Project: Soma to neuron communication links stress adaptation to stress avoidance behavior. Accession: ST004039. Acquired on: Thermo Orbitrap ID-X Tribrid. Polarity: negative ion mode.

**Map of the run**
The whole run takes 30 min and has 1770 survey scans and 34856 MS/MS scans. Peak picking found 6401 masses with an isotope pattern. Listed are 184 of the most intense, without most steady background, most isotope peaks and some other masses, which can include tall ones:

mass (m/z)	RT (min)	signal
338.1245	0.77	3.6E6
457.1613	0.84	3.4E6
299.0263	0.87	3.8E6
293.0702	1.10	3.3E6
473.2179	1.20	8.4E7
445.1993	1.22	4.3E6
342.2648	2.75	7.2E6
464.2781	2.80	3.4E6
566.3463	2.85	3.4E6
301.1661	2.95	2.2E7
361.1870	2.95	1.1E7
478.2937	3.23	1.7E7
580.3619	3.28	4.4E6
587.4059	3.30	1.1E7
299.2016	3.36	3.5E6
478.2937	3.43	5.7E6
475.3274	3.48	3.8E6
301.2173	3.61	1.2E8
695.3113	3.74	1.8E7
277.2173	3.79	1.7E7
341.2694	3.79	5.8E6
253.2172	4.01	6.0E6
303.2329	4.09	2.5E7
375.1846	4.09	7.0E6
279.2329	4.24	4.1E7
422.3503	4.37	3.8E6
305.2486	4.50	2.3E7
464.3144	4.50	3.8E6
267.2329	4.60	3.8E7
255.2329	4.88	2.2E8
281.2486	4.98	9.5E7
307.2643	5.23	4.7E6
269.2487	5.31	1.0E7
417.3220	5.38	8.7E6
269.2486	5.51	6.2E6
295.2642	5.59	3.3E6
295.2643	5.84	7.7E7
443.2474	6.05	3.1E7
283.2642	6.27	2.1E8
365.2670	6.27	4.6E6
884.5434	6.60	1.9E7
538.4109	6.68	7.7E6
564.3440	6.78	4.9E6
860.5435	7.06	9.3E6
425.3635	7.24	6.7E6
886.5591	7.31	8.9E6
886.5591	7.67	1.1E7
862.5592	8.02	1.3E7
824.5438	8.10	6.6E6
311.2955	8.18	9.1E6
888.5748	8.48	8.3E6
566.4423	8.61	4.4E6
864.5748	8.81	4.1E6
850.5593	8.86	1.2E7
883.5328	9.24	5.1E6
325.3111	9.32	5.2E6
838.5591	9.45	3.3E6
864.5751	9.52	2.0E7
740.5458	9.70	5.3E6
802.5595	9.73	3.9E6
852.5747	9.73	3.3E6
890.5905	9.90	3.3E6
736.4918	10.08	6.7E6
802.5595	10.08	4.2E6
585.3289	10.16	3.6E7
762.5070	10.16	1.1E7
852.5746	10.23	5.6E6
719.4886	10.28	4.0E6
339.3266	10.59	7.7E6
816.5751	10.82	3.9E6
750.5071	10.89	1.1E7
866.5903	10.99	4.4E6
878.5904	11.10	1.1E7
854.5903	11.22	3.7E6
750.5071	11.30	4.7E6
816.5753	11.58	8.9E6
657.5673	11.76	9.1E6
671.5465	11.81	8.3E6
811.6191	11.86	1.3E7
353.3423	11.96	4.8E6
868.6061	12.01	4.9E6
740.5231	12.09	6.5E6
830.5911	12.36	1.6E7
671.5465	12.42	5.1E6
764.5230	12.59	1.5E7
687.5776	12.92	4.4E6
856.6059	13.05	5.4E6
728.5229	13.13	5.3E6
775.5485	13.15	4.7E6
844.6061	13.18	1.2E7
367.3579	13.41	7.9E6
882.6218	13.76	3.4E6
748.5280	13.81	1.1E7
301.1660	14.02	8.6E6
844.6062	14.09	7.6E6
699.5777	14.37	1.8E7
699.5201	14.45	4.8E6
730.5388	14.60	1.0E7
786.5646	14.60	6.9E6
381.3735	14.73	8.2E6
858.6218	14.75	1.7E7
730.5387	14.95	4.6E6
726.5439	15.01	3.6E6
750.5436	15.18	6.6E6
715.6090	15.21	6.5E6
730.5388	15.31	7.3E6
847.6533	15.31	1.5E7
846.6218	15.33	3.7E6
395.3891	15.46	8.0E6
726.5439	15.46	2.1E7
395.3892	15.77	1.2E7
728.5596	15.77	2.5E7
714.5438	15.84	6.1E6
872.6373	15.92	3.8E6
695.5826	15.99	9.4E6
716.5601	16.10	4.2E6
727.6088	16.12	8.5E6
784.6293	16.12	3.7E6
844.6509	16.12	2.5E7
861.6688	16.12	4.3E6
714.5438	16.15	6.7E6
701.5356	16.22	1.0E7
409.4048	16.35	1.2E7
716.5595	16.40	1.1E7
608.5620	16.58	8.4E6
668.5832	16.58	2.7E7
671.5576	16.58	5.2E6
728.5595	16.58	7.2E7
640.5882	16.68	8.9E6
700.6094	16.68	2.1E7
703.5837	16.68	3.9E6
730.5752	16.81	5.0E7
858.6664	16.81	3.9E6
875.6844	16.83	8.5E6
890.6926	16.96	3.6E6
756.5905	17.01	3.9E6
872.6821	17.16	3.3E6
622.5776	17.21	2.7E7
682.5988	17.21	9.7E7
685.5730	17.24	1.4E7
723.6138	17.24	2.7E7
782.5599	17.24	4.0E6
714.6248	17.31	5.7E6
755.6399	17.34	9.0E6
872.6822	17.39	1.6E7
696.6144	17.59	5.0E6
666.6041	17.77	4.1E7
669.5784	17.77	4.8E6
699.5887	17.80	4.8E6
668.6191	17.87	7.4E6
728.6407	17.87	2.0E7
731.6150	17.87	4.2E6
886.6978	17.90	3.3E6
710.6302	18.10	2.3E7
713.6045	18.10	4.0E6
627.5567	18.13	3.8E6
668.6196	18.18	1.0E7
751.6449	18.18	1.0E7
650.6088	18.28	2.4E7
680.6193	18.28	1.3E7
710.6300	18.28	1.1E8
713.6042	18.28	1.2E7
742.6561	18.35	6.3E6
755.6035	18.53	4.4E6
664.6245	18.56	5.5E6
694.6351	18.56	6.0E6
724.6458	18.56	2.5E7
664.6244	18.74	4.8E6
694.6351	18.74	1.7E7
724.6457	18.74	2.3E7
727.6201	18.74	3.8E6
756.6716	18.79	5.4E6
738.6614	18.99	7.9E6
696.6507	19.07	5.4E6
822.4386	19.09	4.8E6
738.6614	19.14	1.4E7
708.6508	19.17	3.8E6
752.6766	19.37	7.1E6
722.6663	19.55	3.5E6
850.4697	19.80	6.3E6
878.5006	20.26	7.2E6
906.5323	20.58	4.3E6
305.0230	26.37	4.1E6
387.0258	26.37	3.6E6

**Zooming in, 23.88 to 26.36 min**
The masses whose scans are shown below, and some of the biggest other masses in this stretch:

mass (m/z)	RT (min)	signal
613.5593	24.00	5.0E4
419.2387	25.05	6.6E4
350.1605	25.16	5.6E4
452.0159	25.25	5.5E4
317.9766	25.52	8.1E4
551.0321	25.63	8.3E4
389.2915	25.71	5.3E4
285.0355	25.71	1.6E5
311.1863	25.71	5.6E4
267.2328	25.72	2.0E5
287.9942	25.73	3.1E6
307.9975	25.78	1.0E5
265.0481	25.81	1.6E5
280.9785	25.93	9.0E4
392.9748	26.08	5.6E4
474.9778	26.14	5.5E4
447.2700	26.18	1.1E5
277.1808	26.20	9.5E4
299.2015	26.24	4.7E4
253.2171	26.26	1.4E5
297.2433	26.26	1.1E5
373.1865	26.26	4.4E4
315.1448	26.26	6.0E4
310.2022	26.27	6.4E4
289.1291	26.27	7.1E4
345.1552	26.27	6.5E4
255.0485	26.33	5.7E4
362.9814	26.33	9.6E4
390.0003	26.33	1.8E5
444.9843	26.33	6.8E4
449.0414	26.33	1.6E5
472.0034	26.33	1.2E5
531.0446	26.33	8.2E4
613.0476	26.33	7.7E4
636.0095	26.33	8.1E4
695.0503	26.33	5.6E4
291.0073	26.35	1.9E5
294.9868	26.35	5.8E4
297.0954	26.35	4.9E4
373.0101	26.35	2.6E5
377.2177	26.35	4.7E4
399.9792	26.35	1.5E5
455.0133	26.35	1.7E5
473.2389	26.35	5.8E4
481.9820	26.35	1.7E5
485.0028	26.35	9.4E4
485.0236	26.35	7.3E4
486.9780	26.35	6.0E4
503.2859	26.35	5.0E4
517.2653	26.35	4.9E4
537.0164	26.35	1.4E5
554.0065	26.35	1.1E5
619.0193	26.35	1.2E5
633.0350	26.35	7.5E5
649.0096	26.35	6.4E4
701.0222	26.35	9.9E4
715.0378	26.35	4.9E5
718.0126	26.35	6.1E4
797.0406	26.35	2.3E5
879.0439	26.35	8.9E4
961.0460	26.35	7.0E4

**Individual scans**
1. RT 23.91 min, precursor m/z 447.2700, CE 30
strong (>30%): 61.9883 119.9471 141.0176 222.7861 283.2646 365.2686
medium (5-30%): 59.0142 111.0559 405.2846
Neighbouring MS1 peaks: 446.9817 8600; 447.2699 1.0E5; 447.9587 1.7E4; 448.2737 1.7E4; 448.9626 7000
Unassigned.

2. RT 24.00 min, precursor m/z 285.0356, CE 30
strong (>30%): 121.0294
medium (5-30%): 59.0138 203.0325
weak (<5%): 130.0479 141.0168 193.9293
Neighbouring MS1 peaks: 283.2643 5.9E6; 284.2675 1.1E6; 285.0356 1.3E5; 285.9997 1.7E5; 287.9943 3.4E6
Tentative formulas, best first: C10H9N2O8-, score 0.09. The spectrum may be mixed.

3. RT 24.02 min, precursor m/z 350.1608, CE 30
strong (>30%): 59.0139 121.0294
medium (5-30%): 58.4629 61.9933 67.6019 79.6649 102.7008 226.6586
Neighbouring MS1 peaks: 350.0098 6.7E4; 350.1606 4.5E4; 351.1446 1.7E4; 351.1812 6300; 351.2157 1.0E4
Assigned product ions: 121.0294 C7H5O2-, 59.0139 C2H3O2-. Ion C18H24NO6-, likely [M-H]- of C18H25NO6; structure open. (p = 0.70) The spectrum may be mixed.

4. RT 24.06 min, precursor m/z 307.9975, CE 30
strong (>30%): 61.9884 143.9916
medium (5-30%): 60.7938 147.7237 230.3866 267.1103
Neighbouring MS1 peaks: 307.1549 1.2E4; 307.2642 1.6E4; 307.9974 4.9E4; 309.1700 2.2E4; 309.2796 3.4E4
Probably not a sample metabolite as such: salt cluster ion, C6H9NO9Na3-. This scan alone may not settle the call. (p = 0.94)

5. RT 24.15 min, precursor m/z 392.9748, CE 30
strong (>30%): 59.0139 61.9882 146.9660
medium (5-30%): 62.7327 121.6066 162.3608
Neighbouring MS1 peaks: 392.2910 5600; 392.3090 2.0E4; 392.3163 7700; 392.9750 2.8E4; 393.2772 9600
Probably not a sample metabolite as such: salt cluster ion, C6H9N2O12Na4-. (p = 0.94) The spectrum may be mixed.

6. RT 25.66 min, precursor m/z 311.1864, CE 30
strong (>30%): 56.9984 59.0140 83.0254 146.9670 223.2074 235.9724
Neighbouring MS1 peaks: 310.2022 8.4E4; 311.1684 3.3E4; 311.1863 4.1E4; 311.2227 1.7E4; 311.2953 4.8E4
Ion formula C17H27O5-; adduct and structure open. This scan alone may not settle the call. (p = 0.91) The spectrum may be mixed.

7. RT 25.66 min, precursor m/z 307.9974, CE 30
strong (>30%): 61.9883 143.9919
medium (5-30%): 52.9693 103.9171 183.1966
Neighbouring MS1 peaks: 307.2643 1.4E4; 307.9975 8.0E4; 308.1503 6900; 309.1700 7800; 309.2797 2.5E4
Probably not a sample metabolite as such: salt cluster ion, C6H9NO9Na3-. (p = 0.96)

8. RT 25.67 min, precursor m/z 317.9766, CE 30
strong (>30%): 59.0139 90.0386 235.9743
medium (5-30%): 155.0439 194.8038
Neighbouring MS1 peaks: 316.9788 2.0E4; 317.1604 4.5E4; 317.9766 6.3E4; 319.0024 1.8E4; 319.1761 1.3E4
Probably not a sample metabolite as such: salt cluster ion, C6H11NO8PNaK-. This scan alone may not settle the call. (p = 0.93)

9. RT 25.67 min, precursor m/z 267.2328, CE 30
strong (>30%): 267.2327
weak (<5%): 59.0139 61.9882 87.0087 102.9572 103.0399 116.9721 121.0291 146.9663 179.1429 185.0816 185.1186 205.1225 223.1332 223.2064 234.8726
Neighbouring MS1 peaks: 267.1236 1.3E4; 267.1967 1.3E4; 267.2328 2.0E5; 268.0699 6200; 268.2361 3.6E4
Assigned ions: 223.2064 C15H27O-, 59.0139 C2H3O2-. Best ion formula, uncertain: C17H31O2-.

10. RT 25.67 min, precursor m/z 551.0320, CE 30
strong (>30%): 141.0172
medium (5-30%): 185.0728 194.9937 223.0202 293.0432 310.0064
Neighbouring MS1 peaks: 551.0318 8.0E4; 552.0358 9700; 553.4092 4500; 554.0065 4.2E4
Probably not a sample metabolite as such: salt cluster ion, C14H21O14Na6-. This scan alone may not settle the call. (p = 0.74)

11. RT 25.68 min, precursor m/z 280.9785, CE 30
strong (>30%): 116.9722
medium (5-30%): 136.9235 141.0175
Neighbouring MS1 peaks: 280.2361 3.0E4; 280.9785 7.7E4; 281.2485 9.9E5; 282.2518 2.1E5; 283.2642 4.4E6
Probably not a sample metabolite as such: salt cluster ion, C6H9O6ClNa3-. This scan alone may not settle the call. (p = 0.93) The spectrum may be mixed.

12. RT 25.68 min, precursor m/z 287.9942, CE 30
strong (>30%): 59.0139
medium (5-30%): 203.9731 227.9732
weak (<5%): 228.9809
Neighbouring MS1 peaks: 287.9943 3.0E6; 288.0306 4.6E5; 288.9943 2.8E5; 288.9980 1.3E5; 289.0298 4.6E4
Losses from the precursor: C2H4O2 to 227.9732. Tentative formulas, best first: C8H8N3O5P2-, score 0.70; C6H11NO8PS-, score 0.21. The first would be C8H9N3O5P2 as [M-H]-. Under C8H8N3O5P2-: assigned ions: 227.9732 C6H4N3O3P2-, 59.0139 C2H3O2-.

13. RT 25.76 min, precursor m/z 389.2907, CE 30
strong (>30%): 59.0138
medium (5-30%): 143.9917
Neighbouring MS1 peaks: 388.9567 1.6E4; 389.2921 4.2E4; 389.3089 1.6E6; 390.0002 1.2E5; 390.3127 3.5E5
Ion formula C21H41O6-; adduct and structure open. (p = 0.92)

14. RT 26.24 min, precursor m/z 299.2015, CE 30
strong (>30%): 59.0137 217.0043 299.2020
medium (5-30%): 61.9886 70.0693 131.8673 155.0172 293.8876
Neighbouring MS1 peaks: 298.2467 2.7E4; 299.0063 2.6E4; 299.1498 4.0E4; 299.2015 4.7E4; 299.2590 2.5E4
Best ion formula, uncertain: C20H27O2-. This scan alone may not settle the call. The spectrum may be mixed.

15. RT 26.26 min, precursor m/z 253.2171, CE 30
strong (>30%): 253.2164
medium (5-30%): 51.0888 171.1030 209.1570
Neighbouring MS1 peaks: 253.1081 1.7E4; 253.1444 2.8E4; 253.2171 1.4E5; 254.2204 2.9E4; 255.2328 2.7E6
Best ion formula, uncertain: C16H29O2-. This scan alone may not settle the call.

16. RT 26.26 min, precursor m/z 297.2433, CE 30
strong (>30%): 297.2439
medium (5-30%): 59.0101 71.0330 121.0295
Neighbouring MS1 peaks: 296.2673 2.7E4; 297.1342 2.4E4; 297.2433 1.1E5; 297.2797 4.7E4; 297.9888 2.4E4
Ion formula C18H33O3-; adduct and structure open. The spectrum may be mixed.

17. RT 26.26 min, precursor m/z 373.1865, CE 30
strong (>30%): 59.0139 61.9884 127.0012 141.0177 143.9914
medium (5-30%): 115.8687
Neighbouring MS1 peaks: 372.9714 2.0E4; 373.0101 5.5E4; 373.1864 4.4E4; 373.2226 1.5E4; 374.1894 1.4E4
Best ion formula, uncertain: C18H29O8-. This scan alone may not settle the call. Much of the strong signal is not assigned to this ion. The spectrum may be mixed.

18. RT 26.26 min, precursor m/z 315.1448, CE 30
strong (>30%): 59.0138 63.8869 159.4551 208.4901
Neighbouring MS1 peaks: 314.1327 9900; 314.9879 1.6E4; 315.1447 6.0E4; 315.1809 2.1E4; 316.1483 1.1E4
Best ion formula, uncertain: C15H23O7-. This scan alone may not settle the call. Much of the strong signal is not assigned to this ion.

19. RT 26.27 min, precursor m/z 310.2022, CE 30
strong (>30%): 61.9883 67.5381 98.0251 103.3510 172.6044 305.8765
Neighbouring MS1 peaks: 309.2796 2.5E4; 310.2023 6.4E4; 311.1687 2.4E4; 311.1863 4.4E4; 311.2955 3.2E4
Best ion formula, uncertain: C17H28NO4-. This scan alone may not settle the call. Much of the strong signal is not assigned to this ion.

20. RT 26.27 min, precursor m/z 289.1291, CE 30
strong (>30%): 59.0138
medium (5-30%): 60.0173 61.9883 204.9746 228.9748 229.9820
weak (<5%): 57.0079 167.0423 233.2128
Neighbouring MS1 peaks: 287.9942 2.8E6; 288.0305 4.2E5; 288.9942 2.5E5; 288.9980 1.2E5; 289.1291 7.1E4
Best ion formula, uncertain: C13H21O7-. This scan alone may not settle the call. (p = 0.83) The spectrum may be mixed.

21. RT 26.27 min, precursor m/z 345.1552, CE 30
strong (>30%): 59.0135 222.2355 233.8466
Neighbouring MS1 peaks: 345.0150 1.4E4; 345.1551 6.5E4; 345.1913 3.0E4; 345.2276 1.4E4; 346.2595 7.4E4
Best ion formula, uncertain: C16H25O8-. (p = 0.89) The spectrum may be mixed.

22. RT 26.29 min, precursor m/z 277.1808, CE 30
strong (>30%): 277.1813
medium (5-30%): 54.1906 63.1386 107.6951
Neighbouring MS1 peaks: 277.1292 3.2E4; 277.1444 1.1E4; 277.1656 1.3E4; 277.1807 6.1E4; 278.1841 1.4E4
Best ion formula, uncertain: C17H25O3-. This scan alone may not settle the call. The spectrum may be mixed.

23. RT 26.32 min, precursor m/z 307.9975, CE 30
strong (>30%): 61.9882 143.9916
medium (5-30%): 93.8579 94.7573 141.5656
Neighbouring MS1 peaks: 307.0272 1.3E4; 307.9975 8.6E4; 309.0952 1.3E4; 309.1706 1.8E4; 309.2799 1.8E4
Probably not a sample metabolite as such: salt cluster ion, C6H9NO9Na3-. This scan alone may not settle the call. (p = 0.95)

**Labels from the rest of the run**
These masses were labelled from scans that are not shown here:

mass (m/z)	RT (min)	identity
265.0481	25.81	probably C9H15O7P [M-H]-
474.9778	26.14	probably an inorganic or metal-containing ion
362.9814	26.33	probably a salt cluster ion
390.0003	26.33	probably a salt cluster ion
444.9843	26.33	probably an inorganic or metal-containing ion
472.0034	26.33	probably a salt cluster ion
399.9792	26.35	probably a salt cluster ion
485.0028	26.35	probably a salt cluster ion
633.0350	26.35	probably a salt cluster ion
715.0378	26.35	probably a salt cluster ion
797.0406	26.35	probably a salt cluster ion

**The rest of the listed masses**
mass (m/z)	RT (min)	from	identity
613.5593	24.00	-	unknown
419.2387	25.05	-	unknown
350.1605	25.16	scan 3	probably C18H25NO6 [M-H]- (the spectrum may be mixed)
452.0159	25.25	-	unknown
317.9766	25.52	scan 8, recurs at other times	probably a salt cluster ion (perhaps background, or a peak's tail)
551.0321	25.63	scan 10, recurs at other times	probably a salt cluster ion (perhaps background, or a peak's tail)
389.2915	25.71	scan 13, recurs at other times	C21H41O6- (perhaps background, or a peak's tail)
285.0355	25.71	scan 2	unknown
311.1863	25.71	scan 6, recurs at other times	probably C17H27O5- (the spectrum may be mixed) (perhaps background, or a peak's tail)
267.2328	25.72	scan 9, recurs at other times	tentatively C17H31O2- (perhaps background, or a peak's tail)
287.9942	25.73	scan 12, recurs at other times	unknown (perhaps background, or a peak's tail)
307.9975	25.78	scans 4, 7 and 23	probably a salt cluster ion
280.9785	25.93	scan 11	probably a salt cluster ion
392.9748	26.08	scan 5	probably a salt cluster ion
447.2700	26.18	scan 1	unknown
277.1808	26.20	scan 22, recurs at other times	tentatively C17H25O3- (the spectrum may be mixed) (perhaps background, or a peak's tail)
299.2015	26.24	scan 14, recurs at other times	tentatively C20H27O2- (the spectrum may be mixed) (perhaps background, or a peak's tail)
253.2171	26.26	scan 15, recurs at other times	tentatively C16H29O2- (perhaps background, or a peak's tail)
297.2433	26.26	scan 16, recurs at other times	probably C18H33O3- (the spectrum may be mixed) (perhaps background, or a peak's tail)
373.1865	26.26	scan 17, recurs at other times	tentatively C18H29O8- (the spectrum may be mixed) (perhaps background, or a peak's tail)
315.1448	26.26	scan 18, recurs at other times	tentatively C15H23O7- (the spectrum may be mixed) (perhaps background, or a peak's tail)
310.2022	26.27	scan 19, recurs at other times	tentatively C17H28NO4- (the spectrum may be mixed) (perhaps background, or a peak's tail)
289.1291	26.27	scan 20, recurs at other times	tentatively C13H21O7- (the spectrum may be mixed) (perhaps background, or a peak's tail)
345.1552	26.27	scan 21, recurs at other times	tentatively C16H25O8- (the spectrum may be mixed) (perhaps background, or a peak's tail)
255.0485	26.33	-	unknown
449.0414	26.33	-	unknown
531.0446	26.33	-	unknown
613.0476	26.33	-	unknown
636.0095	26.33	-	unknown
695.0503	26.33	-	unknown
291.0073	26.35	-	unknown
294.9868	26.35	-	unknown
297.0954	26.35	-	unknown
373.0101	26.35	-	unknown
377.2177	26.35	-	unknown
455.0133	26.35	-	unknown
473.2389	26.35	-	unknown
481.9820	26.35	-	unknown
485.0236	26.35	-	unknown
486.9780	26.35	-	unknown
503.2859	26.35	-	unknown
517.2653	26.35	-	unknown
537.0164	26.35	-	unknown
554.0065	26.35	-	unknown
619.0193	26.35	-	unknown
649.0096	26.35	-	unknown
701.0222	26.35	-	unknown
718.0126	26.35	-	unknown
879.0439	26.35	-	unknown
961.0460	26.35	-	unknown